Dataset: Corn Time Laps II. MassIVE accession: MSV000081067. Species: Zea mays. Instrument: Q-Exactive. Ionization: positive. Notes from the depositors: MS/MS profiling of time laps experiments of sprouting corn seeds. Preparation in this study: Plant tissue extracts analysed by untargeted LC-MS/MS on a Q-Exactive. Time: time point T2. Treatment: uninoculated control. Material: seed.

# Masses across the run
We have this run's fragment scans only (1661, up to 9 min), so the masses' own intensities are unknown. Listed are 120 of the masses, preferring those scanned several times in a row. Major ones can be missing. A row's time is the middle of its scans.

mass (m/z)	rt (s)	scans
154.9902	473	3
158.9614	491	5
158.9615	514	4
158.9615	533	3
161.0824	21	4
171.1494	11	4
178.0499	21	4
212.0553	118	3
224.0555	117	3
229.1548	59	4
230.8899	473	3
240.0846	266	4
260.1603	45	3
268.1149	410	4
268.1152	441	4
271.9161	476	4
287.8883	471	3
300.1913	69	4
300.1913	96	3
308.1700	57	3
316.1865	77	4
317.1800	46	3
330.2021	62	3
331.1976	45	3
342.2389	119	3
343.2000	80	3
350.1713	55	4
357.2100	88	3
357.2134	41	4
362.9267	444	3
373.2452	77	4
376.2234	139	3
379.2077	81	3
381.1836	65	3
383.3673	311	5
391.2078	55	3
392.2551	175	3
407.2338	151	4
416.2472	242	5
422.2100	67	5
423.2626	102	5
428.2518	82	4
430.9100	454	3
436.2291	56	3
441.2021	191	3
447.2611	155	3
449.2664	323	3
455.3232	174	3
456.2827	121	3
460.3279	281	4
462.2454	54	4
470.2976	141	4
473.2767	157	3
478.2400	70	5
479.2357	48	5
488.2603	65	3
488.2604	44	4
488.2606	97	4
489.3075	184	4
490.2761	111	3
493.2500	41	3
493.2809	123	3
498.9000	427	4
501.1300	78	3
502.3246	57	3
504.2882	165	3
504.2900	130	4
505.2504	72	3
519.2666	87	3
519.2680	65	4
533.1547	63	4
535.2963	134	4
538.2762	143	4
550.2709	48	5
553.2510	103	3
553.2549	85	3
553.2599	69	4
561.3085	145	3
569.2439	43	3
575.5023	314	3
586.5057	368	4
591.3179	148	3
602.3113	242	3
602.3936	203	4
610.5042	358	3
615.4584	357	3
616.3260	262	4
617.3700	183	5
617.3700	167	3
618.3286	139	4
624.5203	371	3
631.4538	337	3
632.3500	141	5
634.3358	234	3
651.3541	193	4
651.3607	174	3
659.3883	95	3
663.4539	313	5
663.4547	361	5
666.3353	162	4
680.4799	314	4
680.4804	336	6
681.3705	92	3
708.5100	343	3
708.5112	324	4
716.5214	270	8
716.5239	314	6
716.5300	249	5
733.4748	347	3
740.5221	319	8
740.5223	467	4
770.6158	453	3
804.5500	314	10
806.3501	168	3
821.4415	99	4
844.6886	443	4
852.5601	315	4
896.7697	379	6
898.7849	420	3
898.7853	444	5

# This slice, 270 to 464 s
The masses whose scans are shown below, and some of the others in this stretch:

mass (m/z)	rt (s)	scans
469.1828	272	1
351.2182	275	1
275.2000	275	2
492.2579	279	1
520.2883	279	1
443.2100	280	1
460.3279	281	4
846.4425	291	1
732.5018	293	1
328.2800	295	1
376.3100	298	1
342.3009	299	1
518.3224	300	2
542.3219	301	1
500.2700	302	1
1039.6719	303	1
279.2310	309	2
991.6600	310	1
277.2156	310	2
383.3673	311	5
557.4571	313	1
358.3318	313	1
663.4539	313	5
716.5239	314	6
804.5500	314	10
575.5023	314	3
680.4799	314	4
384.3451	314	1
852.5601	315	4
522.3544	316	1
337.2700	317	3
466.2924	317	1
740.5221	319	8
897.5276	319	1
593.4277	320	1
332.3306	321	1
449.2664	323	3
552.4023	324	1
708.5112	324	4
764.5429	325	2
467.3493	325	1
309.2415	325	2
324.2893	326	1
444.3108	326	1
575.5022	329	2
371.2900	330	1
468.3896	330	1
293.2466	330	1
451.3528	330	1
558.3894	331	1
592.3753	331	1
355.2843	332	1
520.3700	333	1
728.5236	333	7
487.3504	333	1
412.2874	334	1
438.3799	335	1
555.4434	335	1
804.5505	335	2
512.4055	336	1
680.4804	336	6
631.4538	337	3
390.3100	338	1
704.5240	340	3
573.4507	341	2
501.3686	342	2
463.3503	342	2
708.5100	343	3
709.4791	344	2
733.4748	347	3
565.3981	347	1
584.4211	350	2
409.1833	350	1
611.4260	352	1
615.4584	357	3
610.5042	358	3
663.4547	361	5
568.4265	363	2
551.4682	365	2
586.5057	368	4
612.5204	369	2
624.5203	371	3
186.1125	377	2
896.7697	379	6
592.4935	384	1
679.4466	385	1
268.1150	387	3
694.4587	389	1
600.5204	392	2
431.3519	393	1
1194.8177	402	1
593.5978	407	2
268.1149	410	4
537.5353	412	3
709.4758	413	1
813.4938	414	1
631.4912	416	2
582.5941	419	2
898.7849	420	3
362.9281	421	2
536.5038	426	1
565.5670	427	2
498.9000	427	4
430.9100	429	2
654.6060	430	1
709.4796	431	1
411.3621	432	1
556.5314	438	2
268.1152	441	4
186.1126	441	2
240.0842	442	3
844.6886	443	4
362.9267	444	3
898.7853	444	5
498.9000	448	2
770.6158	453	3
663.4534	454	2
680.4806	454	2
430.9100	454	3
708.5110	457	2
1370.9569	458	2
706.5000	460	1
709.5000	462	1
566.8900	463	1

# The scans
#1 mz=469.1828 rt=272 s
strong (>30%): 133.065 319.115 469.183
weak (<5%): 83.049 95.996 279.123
Tentative composition C24H30NaO8+. (p = 0.89).
Peaks: m/z 133.065 C9H9O+ | m/z 279.123 C15H19O5+ | m/z 319.115 C15H20NaO6+ | m/z 469.183 C24H30NaO8+ precursor

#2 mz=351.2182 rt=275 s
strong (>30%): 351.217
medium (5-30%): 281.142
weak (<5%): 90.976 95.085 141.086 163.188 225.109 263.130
Tentative composition C20H31O5+. A better scan would help confirm this.

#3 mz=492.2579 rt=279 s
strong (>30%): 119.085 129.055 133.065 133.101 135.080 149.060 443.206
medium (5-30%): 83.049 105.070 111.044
Ion C26H38NO8+, likely [M+NH4]+ of C26H34O8; structure open. (p = 0.86).
Peaks: m/z 83.049 C5H7O+ | m/z 105.070 C8H9+ | m/z 111.044 C6H7O2+ | m/z 119.085 C9H11+ | m/z 129.055 C6H9O3+ | m/z 133.065 C9H9O+ | m/z 133.101 C10H13+ | m/z 135.080 C9H11O+ | m/z 149.060 C9H9O2+ | m/z 443.206 C25H31O7+

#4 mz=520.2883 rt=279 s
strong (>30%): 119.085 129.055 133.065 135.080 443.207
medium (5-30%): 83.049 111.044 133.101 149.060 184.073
Ion C28H42NO8+, likely [M+NH4]+ of C28H38O8; structure open. (p = 0.79).
Peaks: m/z 83.049 C5H7O+ | m/z 111.044 C6H7O2+ | m/z 119.085 C9H11+ | m/z 129.055 C6H9O3+ | m/z 133.065 C9H9O+ | m/z 133.101 C10H13+ | m/z 135.080 C9H11O+ | m/z 149.060 C9H9O2+ | m/z 443.207 C25H31O7+

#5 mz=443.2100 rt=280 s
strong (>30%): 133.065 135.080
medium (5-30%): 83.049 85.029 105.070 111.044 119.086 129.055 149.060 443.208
Tentative composition C25H31O7+. (p = 0.70).
Peaks: m/z 83.049 C5H7O+ | m/z 85.029 C4H5O2+ | m/z 105.070 C8H9+ | m/z 111.044 C6H7O2+ | m/z 119.086 C9H11+ | m/z 129.055 C6H9O3+ | m/z 133.065 C9H9O+ | m/z 135.080 C9H11O+ | m/z 149.060 C9H9O2+ | m/z 443.208 C25H31O7+ precursor

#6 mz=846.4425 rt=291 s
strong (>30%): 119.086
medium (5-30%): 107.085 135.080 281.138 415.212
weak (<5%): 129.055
Small ions: 119.086 C9H11+, 107.085 C8H11+.

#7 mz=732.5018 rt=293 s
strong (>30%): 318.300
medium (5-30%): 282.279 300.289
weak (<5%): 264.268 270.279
Candidate ion formulas, none certain: C42H70NO9+ 0.16; C35H75NO12P+ 0.11; C40H71NNaO9+ 0.08.

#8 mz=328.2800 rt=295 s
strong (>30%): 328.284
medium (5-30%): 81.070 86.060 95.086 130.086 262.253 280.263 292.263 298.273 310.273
Small ions: 95.086 C7H11+, 86.060 C4H8NO+, 81.070 C6H9+.

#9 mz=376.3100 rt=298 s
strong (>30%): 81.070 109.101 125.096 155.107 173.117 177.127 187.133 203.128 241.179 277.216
Small ions: 109.101 C8H13+, 81.070 C6H9+.

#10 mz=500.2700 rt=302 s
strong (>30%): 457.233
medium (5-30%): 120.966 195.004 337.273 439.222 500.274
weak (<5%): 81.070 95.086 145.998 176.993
A weak lead: LPE 18:2, C23H44NO7P, [M+Na]+. (p = 0.53).
Peaks: m/z 81.070 C6H9+ | m/z 95.086 C7H11+ | m/z 176.993 C3H7NaO5P+ | m/z 439.222 C21H37NaO6P+ (C2H7NO lost) | m/z 457.233 C21H39NaO7P+ (C2H5N lost) | m/z 500.274 C23H44NNaO7P+ precursor

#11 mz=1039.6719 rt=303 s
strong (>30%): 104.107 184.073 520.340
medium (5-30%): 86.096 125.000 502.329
Tentative composition C52H101N2O14P2+. (p = 0.84). Class: Glycerophospholipids.
Peaks: m/z 86.096 C5H12N+ | m/z 104.107 C5H14NO+ | m/z 125.000 C2H6O4P+ | m/z 184.073 C5H15NO4P+

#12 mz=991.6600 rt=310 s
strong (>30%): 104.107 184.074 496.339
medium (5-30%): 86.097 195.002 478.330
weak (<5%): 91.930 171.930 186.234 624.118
Small ions: 104.107 C5H14NO+, 86.097 C5H12N+. Commonly read as 104.107 (choline), though other structures fit.

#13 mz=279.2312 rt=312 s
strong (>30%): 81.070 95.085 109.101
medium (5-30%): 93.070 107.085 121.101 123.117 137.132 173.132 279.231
Lipid FA 18:3 (C18H30O2, [M+H]+), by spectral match. The chain is known only by its carbons and double bonds. Belongs to fatty acid.
Peaks: m/z 81.070 C6H9+ | m/z 93.070 C7H9+ | m/z 95.085 C7H11+ | m/z 107.085 C8H11+ | m/z 109.101 C8H13+ | m/z 121.101 C9H13+ | m/z 123.117 C9H15+ | m/z 137.132 C10H17+ | m/z 279.231 C18H31O2+ precursor

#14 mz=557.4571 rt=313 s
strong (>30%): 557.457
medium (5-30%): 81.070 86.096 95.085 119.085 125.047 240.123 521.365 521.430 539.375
Appears at about the same time as scan 13, and the two masses fit one molecule, C18H30O2, as [M+H]+ there and [2M+H]+ here. Going by this scan only: Small ions: 119.085 C9H11+, 95.085 C7H11+, 86.096 C5H12N+, 81.070 C6H9+. Commonly read as 86.096 (leucine or isoleucine immonium), though other structures fit.

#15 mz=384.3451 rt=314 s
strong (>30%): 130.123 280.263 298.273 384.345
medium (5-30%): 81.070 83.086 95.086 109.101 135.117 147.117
A weak lead: Cer 23:1;O2, C23H45NO3, [M+H]+. (p = 0.64).
Peaks: m/z 81.070 C6H9+ | m/z 83.086 C6H11+ | m/z 95.086 C7H11+ | m/z 109.101 C8H13+ | m/z 130.123 C7H16NO+ | m/z 135.117 C10H15+ | m/z 147.117 C11H15+ | m/z 280.263 C18H34NO+ | m/z 298.273 C18H36NO2+ (C5H10O lost) | m/z 384.345 C23H46NO3+ precursor

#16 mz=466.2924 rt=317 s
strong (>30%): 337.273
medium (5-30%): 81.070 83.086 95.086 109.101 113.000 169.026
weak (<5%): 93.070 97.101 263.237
Tentatively CCCCCC=CCC=CCCCCCCCC(=O)OCC(O)COP(=O)(O)OC or a related isomer (C22H41O7P, [M+NH4]+). (p = 0.52). Class: Glycerophospholipids.
Peaks: m/z 81.070 C6H9+ | m/z 83.086 C6H11+ | m/z 93.070 C7H9+ | m/z 95.086 C7H11+ | m/z 109.101 C8H13+ | m/z 113.000 CH6O4P+ | m/z 169.026 C4H10O5P+ | m/z 337.273 C21H37O3+

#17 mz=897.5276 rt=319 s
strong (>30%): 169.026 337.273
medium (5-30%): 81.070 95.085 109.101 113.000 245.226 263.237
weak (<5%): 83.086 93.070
Comes out with scan 16, and the two masses fit one molecule, C22H41O7P, as [M+NH4]+ there and [2M+H]+ here. From this scan alone: Small ions: 109.101 C8H13+, 95.085 C7H11+, 81.070 C6H9+.

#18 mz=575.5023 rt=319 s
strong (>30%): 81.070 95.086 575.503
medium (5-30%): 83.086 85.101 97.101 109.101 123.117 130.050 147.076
Candidate ion formulas, none certain: C37H67O4+ 0.54. If C37H67O4+: assigned product ions: 123.117 C9H15+, 109.101 C8H13+, 97.101 C7H13+, 95.086 C7H11+, 85.101 C6H13+, 83.086 C6H11+, 81.070 C6H9+.

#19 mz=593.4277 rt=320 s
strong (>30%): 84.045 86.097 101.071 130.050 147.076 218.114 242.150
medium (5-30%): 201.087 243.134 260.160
Tentative composition C32H57N4O6+. (p = 0.58).
Peaks: m/z 84.045 C4H6NO+ | m/z 86.097 C5H12N+ | m/z 101.071 C4H9N2O+ | m/z 130.050 C5H8NO3+ | m/z 147.076 C5H11N2O3+ | m/z 201.087 C8H13N2O4+ | m/z 218.114 C8H16N3O4+ | m/z 242.150 C11H20N3O3+ | m/z 243.134 C11H19N2O4+ | m/z 260.160 C11H22N3O4+

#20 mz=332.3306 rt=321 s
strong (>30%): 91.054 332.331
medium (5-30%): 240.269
Tentatively Benzyl-dimethyl-tetradecylammonium, CCCCCCCCCCCCCC[N+](C)(C)Cc1ccccc1 or a related isomer (C23H42N, [M]+). (p = 0.60). Class: Benzene and substituted derivatives.
Peaks: m/z 91.054 C7H7+ | m/z 240.269 C16H34N+ (C7H8 lost) | m/z 332.331 C23H42N+ precursor

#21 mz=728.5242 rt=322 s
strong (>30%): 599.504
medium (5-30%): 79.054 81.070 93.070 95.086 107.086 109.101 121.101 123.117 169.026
Tentative composition C40H75NO8P+. (p = 0.85). Class: Glycerophospholipids.
Peaks: m/z 79.054 C6H7+ | m/z 81.070 C6H9+ | m/z 93.070 C7H9+ | m/z 95.086 C7H11+ | m/z 107.086 C8H11+ | m/z 109.101 C8H13+ | m/z 121.101 C9H13+ | m/z 123.117 C9H15+ | m/z 169.026 C4H10O5P+ | m/z 599.504 C39H67O4+

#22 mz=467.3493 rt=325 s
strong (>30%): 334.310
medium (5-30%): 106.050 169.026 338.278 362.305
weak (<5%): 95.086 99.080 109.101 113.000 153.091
Ion C26H47N2O5+, likely [M+H]+ of C26H46N2O5; structure open. (p = 0.82).
Peaks: m/z 95.086 C7H11+ | m/z 106.050 C3H8NO3+ | m/z 109.101 C8H13+ | m/z 334.310 C22H40NO+ | m/z 362.305 C23H40NO2+
Possible structures for C26H46N2O5 [M+H]+ (probability): CCCCCC=CCC=CCCCCCCCC(=O)NC(C(=O)NC(CO)C(=O)O)C(C)C (in silico) (13%) | CCCCCC=CCC=CCCCCCCCC(=O)NC(CO)C(=O)NC(C(=O)O)C(C)C (in silico) (6%) | something else (81%)

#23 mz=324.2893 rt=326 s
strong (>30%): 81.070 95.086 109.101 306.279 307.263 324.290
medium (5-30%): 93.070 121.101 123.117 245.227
Ion C20H38NO2+, likely [M+H]+ of C20H37NO2; structure open. (p = 0.97).
Peaks: m/z 81.070 C6H9+ | m/z 93.070 C7H9+ | m/z 95.086 C7H11+ | m/z 109.101 C8H13+ | m/z 121.101 C9H13+ | m/z 123.117 C9H15+ | m/z 245.227 C18H29+ | m/z 306.279 C20H36NO+ (H2O lost) | m/z 307.263 C20H35O2+ (NH3 lost) | m/z 324.290 C20H38NO2+ precursor

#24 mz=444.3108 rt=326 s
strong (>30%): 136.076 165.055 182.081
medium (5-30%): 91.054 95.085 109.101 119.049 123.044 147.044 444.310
A weak lead: FA 18:2 amide of tyrosine, C27H41NO4, [M+H]+. (p = 0.60).
Peaks: m/z 91.054 C7H7+ | m/z 95.085 C7H11+ | m/z 109.101 C8H13+ | m/z 119.049 C8H7O+ | m/z 123.044 C7H7O2+ | m/z 136.076 C8H10NO+ | m/z 147.044 C9H7O2+ | m/z 165.055 C9H9O3+ | m/z 182.081 C9H12NO3+ | m/z 444.310 C27H42NO4+ precursor

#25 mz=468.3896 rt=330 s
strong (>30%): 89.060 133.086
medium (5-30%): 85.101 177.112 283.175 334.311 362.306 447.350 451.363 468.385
Tentative composition C24H54NO7+. (p = 0.90). Class: Organooxygen compounds.
Peaks: m/z 85.101 C6H13+ | m/z 283.175 C12H27O7+ | m/z 334.311 C22H40NO+ | m/z 451.363 C24H51O7+ (NH3 lost) | m/z 468.385 C24H54NO7+ precursor

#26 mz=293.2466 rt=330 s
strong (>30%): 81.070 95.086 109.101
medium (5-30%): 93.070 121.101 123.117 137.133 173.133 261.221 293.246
A weak lead: FA 18:3 methyl ester, C19H32O2, [M+H]+. (p = 0.54).
Peaks: m/z 81.070 C6H9+ | m/z 93.070 C7H9+ | m/z 95.086 C7H11+ | m/z 109.101 C8H13+ | m/z 121.101 C9H13+ | m/z 123.117 C9H15+ | m/z 137.133 C10H17+ | m/z 261.221 C18H29O+ (CH4O lost) | m/z 293.246 C19H33O2+ precursor

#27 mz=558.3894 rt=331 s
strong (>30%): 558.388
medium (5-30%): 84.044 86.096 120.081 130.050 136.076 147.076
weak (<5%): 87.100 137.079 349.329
Ion C32H52N3O5+, likely [M+H]+ of C32H51N3O5; structure open. (p = 0.76). Class: Carboxylic acids and derivatives.
Peaks: m/z 84.044 C4H6NO+ | m/z 86.096 C5H12N+ | m/z 120.081 C8H10N+ | m/z 130.050 C5H8NO3+ | m/z 136.076 C8H10NO+ | m/z 147.076 C5H11N2O3+ | m/z 558.388 C32H52N3O5+ precursor
Possible structures for C32H51N3O5 [M+H]+ (probability): CCCCCCCCC=CCCCCCCCC(=O)NC(Cc1ccccc1)C(=O)NC(CCC(N)=O)C(=O)O (in silico) (9%) | CCCCCCCCC=CCCCCCCCC(=O)NC(CCC(N)=O)C(=O)NC(Cc1ccccc1)C(=O)O (in silico) (6%) | something else (85%)

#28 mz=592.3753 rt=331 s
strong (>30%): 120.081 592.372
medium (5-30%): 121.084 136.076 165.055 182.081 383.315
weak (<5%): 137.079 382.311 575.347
Tentative composition C35H50N3O5+. (p = 0.51).
Peaks: m/z 120.081 C8H10N+ | m/z 136.076 C8H10NO+ | m/z 165.055 C9H9O3+ | m/z 182.081 C9H12NO3+ | m/z 382.311 C26H40NO+ | m/z 383.315 C23H43O4+ | m/z 592.372 C35H50N3O5+ precursor

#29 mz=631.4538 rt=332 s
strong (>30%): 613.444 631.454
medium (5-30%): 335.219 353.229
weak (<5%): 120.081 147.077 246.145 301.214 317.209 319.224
Ion C36H64NaO7+, likely [M+Na]+ of C36H64O7; structure open. (p = 0.89). Class: Fatty Acyls.
Peaks: m/z 319.224 C18H32NaO3+ | m/z 335.219 C18H32NaO4+ | m/z 353.229 C18H34NaO5+ | m/z 613.444 C36H62NaO6+ (H2O lost) | m/z 631.454 C36H64NaO7+ precursor

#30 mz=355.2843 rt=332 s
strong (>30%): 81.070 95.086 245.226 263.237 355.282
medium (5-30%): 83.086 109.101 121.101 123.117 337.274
Ion C21H39O4+, likely [M+H]+ of C21H38O4; structure open. (p = 0.95).
Peaks: m/z 81.070 C6H9+ | m/z 83.086 C6H11+ | m/z 95.086 C7H11+ | m/z 109.101 C8H13+ | m/z 121.101 C9H13+ | m/z 123.117 C9H15+ | m/z 245.226 C18H29+ | m/z 263.237 C18H31O+ (C3H8O3 lost) | m/z 337.274 C21H37O3+ (H2O lost) | m/z 355.282 C21H39O4+ precursor

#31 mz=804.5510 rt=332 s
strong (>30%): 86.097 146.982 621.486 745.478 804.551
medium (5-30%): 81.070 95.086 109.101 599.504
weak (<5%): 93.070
A weak lead: PC 36:4, C44H80NO8P, [M+Na]+. (p = 0.59).
Peaks: m/z 81.070 C6H9+ | m/z 86.097 C5H12N+ | m/z 93.070 C7H9+ | m/z 95.086 C7H11+ | m/z 109.101 C8H13+ | m/z 146.982 C2H5NaO4P+ | m/z 745.478 C41H71NaO8P+ (C3H9N lost) | m/z 804.551 C44H80NNaO8P+ precursor

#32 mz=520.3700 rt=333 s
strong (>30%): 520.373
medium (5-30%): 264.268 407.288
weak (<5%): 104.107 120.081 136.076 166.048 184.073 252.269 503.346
Tentative composition C27H51N3NaO5+. Another ion of the same compound would help confirm this. (p = 0.70).
Peaks: m/z 104.107 C5H14NO+ | m/z 120.081 C8H10N+ | m/z 136.076 C8H10NO+ | m/z 166.048 C6H9NNaO3+ | m/z 252.269 C17H34N+ | m/z 264.268 C18H34N+ | m/z 503.346 C27H48N2NaO5+ (NH3 lost) | m/z 520.373 C27H51N3NaO5+ precursor

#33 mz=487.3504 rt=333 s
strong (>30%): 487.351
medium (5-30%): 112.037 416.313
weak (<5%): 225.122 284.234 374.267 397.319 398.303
Tentative composition C27H48N2NaO4+. (p = 0.66).
Peaks: m/z 112.037 C3H7NNaO2+ | m/z 284.234 C18H31NNa+ | m/z 487.351 C27H48N2NaO4+ precursor
Possible structures for C27H48N2O4 [M+Na]+ (probability): CCCCCC=CCC=CCCCCCCCC(=O)NC(C(=O)NC(C)C(=O)O)C(C)CC (in silico) (13%) | something else (87%)

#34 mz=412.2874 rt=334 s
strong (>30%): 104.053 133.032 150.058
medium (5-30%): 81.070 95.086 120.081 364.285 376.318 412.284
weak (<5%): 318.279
A weak lead: FA 18:2 amide of methionine, C23H41NO3S, [M+H]+. (p = 0.59).
Peaks: m/z 81.070 C6H9+ | m/z 95.086 C7H11+ | m/z 104.053 C4H10NS+ | m/z 120.081 C8H10N+ | m/z 133.032 C5H9O2S+ | m/z 150.058 C5H12NO2S+ | m/z 364.285 C22H38NO3+ (CH4S lost) | m/z 412.284 C23H42NO3S+ precursor

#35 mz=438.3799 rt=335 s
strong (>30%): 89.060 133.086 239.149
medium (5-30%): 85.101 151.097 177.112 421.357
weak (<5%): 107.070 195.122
Ion C23H52NO6+, likely [M+NH4]+ of C23H48O6; structure open. (p = 0.89). Class: Organooxygen compounds.
Peaks: m/z 85.101 C6H13+ | m/z 151.097 C6H15O4+ | m/z 195.122 C8H19O5+ | m/z 239.149 C10H23O6+
Possible structures for C23H48O6 [M+NH4]+ (probability): 2-[2-[2-[2-(2-tridecoxyethoxy)ethoxy]ethoxy]ethoxy]ethanol, CCCCCCCCCCCCCOCCOCCOCCOCCOCCO (20%) | CCCCCCCCCCCC(C)OCCOCCOCCOCCOCCO (in silico) (11%) | something else (69%)

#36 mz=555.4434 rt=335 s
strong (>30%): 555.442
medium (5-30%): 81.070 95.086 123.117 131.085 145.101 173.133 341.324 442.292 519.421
Neutral losses: 2 H2O to 519.421. Small ions: 173.133 C13H17+, 145.101 C11H13+, 131.085 C10H11+, 123.117 C9H15+, 95.086 C7H11+, 81.070 C6H9+.

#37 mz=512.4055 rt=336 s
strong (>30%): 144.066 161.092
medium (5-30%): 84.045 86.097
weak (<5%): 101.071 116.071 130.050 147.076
Tentative composition C28H54N3O5+. Another ion of the same compound would help confirm this. (p = 0.69).
Peaks: m/z 84.045 C4H6NO+ | m/z 86.097 C5H12N+ | m/z 116.071 C5H10NO2+ | m/z 144.066 C6H10NO3+ | m/z 161.092 C6H13N2O3+

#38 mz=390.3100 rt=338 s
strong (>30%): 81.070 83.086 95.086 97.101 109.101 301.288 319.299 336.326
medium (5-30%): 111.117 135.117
Small ions: 135.117 C10H15+, 111.117 C8H15+, 109.101 C8H13+, 97.101 C7H13+, 95.086 C7H11+, 83.086 C6H11+, 81.070 C6H9+. Candidate ion formulas, none certain: C23H40N3O2+ 0.17.

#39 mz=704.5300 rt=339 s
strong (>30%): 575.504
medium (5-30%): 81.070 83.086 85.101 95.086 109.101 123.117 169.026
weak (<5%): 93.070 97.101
Tentative composition C38H74NO10+. This spectrum alone may not be enough to confirm it. (p = 0.53).
Peaks: m/z 81.070 C6H9+ | m/z 83.086 C6H11+ | m/z 85.101 C6H13+ | m/z 93.070 C7H9+ | m/z 95.086 C7H11+ | m/z 97.101 C7H13+ | m/z 109.101 C8H13+ | m/z 123.117 C9H15+ | m/z 575.504 C37H67O4+

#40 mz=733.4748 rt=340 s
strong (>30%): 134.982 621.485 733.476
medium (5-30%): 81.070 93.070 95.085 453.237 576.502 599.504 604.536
Tentative composition C40H71NaO8P+. (p = 0.76). Class: Glycerophospholipids.
Peaks: m/z 81.070 C6H9+ | m/z 93.070 C7H9+ | m/z 95.085 C7H11+ | m/z 134.982 CH5NaO4P+ | m/z 733.476 C40H71NaO8P+ precursor

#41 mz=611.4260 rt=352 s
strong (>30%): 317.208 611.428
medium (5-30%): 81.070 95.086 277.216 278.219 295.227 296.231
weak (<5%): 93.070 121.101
Small ions: 121.101 C9H13+, 95.086 C7H11+, 93.070 C7H9+, 81.070 C6H9+. Candidate ion formulas, none certain: C33H59N2O8+ 0.17.

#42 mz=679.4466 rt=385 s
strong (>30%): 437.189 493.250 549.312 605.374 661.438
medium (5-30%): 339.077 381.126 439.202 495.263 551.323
Neutral losses: H2O to 661.438. Candidate ion formulas, none certain: C44H59N2O4+ 0.28.

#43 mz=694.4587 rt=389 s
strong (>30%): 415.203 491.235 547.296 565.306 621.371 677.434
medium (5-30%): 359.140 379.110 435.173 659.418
Tentative composition C42H65NO5P+. (p = 0.63).
Peaks: m/z 359.140 C20H24O4P+ | m/z 415.203 C24H32O4P+ | m/z 565.306 C34H46O5P+ | m/z 621.371 C38H54O5P+ (C4H11N lost) | m/z 659.418 C42H60O4P+ (H2O + NH3 lost) | m/z 677.434 C42H62O5P+ (NH3 lost)

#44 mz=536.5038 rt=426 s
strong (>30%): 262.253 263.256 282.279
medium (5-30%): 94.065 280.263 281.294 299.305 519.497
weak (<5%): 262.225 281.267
Tentative composition C34H66NO3+. This spectrum alone may not be enough to confirm it. (p = 0.63).
Peaks: m/z 94.065 C6H8N+ | m/z 262.253 C18H32N+ | m/z 280.263 C18H34NO+ | m/z 282.279 C18H36NO+

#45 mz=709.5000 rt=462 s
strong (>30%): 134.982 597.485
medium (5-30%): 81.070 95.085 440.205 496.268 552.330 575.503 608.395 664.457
Small ions: 95.085 C7H11+, 81.070 C6H9+.

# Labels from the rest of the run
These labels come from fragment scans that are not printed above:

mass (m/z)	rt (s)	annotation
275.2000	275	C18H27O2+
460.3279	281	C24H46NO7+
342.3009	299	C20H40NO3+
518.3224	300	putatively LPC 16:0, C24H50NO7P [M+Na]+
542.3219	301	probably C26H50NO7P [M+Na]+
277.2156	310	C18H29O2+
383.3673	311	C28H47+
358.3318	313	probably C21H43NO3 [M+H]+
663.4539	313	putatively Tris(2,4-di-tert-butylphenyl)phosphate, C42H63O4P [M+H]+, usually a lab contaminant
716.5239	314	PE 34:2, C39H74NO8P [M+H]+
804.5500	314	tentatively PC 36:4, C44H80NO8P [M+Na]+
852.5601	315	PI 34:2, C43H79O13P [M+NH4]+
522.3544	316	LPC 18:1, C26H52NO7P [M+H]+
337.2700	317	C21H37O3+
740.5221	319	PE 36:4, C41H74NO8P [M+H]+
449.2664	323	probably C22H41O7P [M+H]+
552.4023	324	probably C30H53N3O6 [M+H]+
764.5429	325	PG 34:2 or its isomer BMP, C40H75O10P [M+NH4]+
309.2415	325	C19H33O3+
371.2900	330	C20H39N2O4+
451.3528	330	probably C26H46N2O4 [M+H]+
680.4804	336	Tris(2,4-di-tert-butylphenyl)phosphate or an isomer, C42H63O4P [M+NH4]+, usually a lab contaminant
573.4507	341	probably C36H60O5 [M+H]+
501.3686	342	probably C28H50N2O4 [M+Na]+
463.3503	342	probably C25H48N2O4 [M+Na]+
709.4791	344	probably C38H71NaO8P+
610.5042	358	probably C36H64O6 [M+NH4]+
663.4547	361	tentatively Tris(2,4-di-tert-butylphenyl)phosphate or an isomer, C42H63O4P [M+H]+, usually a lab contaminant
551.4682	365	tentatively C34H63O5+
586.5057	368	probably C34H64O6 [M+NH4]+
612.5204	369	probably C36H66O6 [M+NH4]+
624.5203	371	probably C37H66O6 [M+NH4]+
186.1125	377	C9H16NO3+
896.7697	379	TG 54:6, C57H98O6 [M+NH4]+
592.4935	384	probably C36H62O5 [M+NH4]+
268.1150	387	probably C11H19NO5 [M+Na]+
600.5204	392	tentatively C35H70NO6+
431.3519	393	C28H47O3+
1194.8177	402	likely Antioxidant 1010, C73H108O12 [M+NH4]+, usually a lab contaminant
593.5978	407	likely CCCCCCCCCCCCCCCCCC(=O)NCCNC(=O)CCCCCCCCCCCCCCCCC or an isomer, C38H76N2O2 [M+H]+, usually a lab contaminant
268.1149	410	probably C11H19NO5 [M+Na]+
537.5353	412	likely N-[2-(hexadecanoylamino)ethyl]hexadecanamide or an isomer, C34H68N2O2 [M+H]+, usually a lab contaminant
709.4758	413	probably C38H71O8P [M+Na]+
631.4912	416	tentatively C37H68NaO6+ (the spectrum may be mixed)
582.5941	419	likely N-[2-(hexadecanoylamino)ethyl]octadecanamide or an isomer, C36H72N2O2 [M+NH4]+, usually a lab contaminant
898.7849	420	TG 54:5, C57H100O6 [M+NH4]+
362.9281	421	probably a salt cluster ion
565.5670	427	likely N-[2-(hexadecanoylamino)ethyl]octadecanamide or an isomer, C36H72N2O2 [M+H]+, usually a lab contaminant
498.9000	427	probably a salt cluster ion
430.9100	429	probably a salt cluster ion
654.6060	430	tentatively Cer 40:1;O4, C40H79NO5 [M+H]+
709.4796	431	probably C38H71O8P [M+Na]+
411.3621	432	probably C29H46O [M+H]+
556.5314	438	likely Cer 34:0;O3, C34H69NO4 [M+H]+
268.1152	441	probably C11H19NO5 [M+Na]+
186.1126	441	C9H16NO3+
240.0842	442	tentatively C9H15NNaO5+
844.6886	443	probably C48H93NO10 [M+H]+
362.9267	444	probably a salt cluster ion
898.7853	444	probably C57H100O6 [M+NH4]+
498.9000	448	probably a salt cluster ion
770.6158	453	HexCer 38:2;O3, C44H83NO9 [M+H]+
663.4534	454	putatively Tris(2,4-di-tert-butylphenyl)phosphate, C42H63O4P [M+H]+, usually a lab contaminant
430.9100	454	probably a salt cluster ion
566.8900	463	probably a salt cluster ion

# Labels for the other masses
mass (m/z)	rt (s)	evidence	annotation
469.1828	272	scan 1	tentatively C24H30NaO8+
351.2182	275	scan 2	tentatively C20H31O5+
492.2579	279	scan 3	probably C26H34O8 [M+NH4]+
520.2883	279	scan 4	probably C28H38O8 [M+NH4]+
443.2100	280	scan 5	tentatively C25H31O7+
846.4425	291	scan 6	unknown
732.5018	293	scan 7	unknown
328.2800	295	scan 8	unknown
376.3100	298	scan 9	unknown
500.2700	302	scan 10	tentatively LPE 18:2, C23H44NO7P [M+Na]+
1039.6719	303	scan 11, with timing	probably [2M+H]+ of the molecule that gives 542.3219 (C26H50NO7P)
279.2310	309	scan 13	putatively FA 18:3, C18H30O2 [M+H]+
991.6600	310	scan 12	unknown
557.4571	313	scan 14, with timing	probably [2M+H]+ of the molecule that gives 279.2310 (putatively FA 18:3)
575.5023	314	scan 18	unknown
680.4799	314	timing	probably [M+NH4]+ of the molecule that gives 663.4539 (putatively Tris(2,4-di-tert-butylphenyl)phosphate), usually a lab contaminant
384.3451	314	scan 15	tentatively Cer 23:1;O2, C23H45NO3 [M+H]+
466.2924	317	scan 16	tentatively CCCCCC=CCC=CCCCCCCCC(=O)OCC(O)COP(=O)(O)OC or an isomer, C22H41O7P [M+NH4]+
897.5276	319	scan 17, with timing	probably [2M+H]+ of the molecule that gives 466.2924 (tentatively CCCCCC=CCC=CCCCCCCCC(=O)OCC(O)COP(=O)(O)OC or an isomer)
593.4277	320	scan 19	tentatively C32H57N4O6+
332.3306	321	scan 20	tentatively Benzyl-dimethyl-tetradecylammonium or an isomer, C23H42N [M]+, usually a lab contaminant
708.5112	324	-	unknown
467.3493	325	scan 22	probably C26H46N2O5 [M+H]+
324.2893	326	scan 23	probably C20H37NO2 [M+H]+
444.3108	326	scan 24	tentatively FA 18:2 amide of tyrosine, C27H41NO4 [M+H]+
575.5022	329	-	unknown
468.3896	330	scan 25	tentatively C24H54NO7+
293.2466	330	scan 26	tentatively FA 18:3 methyl ester, C19H32O2 [M+H]+
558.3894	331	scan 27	probably C32H51N3O5 [M+H]+
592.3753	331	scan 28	tentatively C35H50N3O5+
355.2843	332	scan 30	probably C21H38O4 [M+H]+
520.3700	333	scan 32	tentatively C27H51N3NaO5+
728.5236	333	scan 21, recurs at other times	tentatively C40H75NO8P+ (perhaps background, or a peak's tail)
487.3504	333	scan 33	tentatively C27H48N2NaO4+
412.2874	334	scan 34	tentatively FA 18:2 amide of methionine, C23H41NO3S [M+H]+
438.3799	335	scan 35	probably C23H48O6 [M+NH4]+
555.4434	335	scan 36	unknown
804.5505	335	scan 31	tentatively PC 36:4, C44H80NO8P [M+Na]+
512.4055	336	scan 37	tentatively C28H54N3O5+
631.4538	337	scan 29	probably C36H64O7 [M+Na]+
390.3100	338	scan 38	unknown
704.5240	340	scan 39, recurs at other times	tentatively C38H74NO10+ (perhaps background, or a peak's tail)
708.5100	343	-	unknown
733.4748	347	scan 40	tentatively C40H71NaO8P+
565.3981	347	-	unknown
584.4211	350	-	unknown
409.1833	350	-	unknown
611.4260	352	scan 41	unknown
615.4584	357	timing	probably [M+Na]+ of the molecule that gives 610.5042 (C36H64O6)
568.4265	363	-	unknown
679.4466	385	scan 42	unknown
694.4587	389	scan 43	tentatively C42H65NO5P+
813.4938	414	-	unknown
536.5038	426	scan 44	tentatively C34H66NO3+
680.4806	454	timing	probably [M+NH4]+ of the molecule that gives 663.4534 (putatively Tris(2,4-di-tert-butylphenyl)phosphate), usually a lab contaminant
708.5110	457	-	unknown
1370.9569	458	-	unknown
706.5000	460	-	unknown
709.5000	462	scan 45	unknown

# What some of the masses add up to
- At 301 s, 2 masses probably come from one molecule, C26H50NO7P: 542.3219 [M+Na]+ and 1039.6719 [2M+H]+.
- At 309 s, 2 masses probably come from one molecule, putatively FA 18:3 (C18H30O2): 279.2310 [M+H]+ and 557.4571 [2M+H]+.
- At 313 s, 2 masses probably come from one molecule, putatively Tris(2,4-di-tert-butylphenyl)phosphate (C42H63O4P), usually a lab contaminant: 663.4539 [M+H]+ and 680.4799 [M+NH4]+.
- At 317 s, 2 masses probably come from one molecule, tentatively CCCCCC=CCC=CCCCCCCCC(=O)OCC(O)COP(=O)(O)OC or an isomer (C22H41O7P): 466.2924 [M+NH4]+ and 897.5276 [2M+H]+.
- At 358 s, 2 masses probably come from one molecule, C36H64O6: 610.5042 [M+NH4]+ and 615.4584 [M+Na]+.
- At 454 s, 2 masses probably come from one molecule, putatively Tris(2,4-di-tert-butylphenyl)phosphate (C42H63O4P), usually a lab contaminant: 663.4534 [M+H]+ and 680.4806 [M+NH4]+.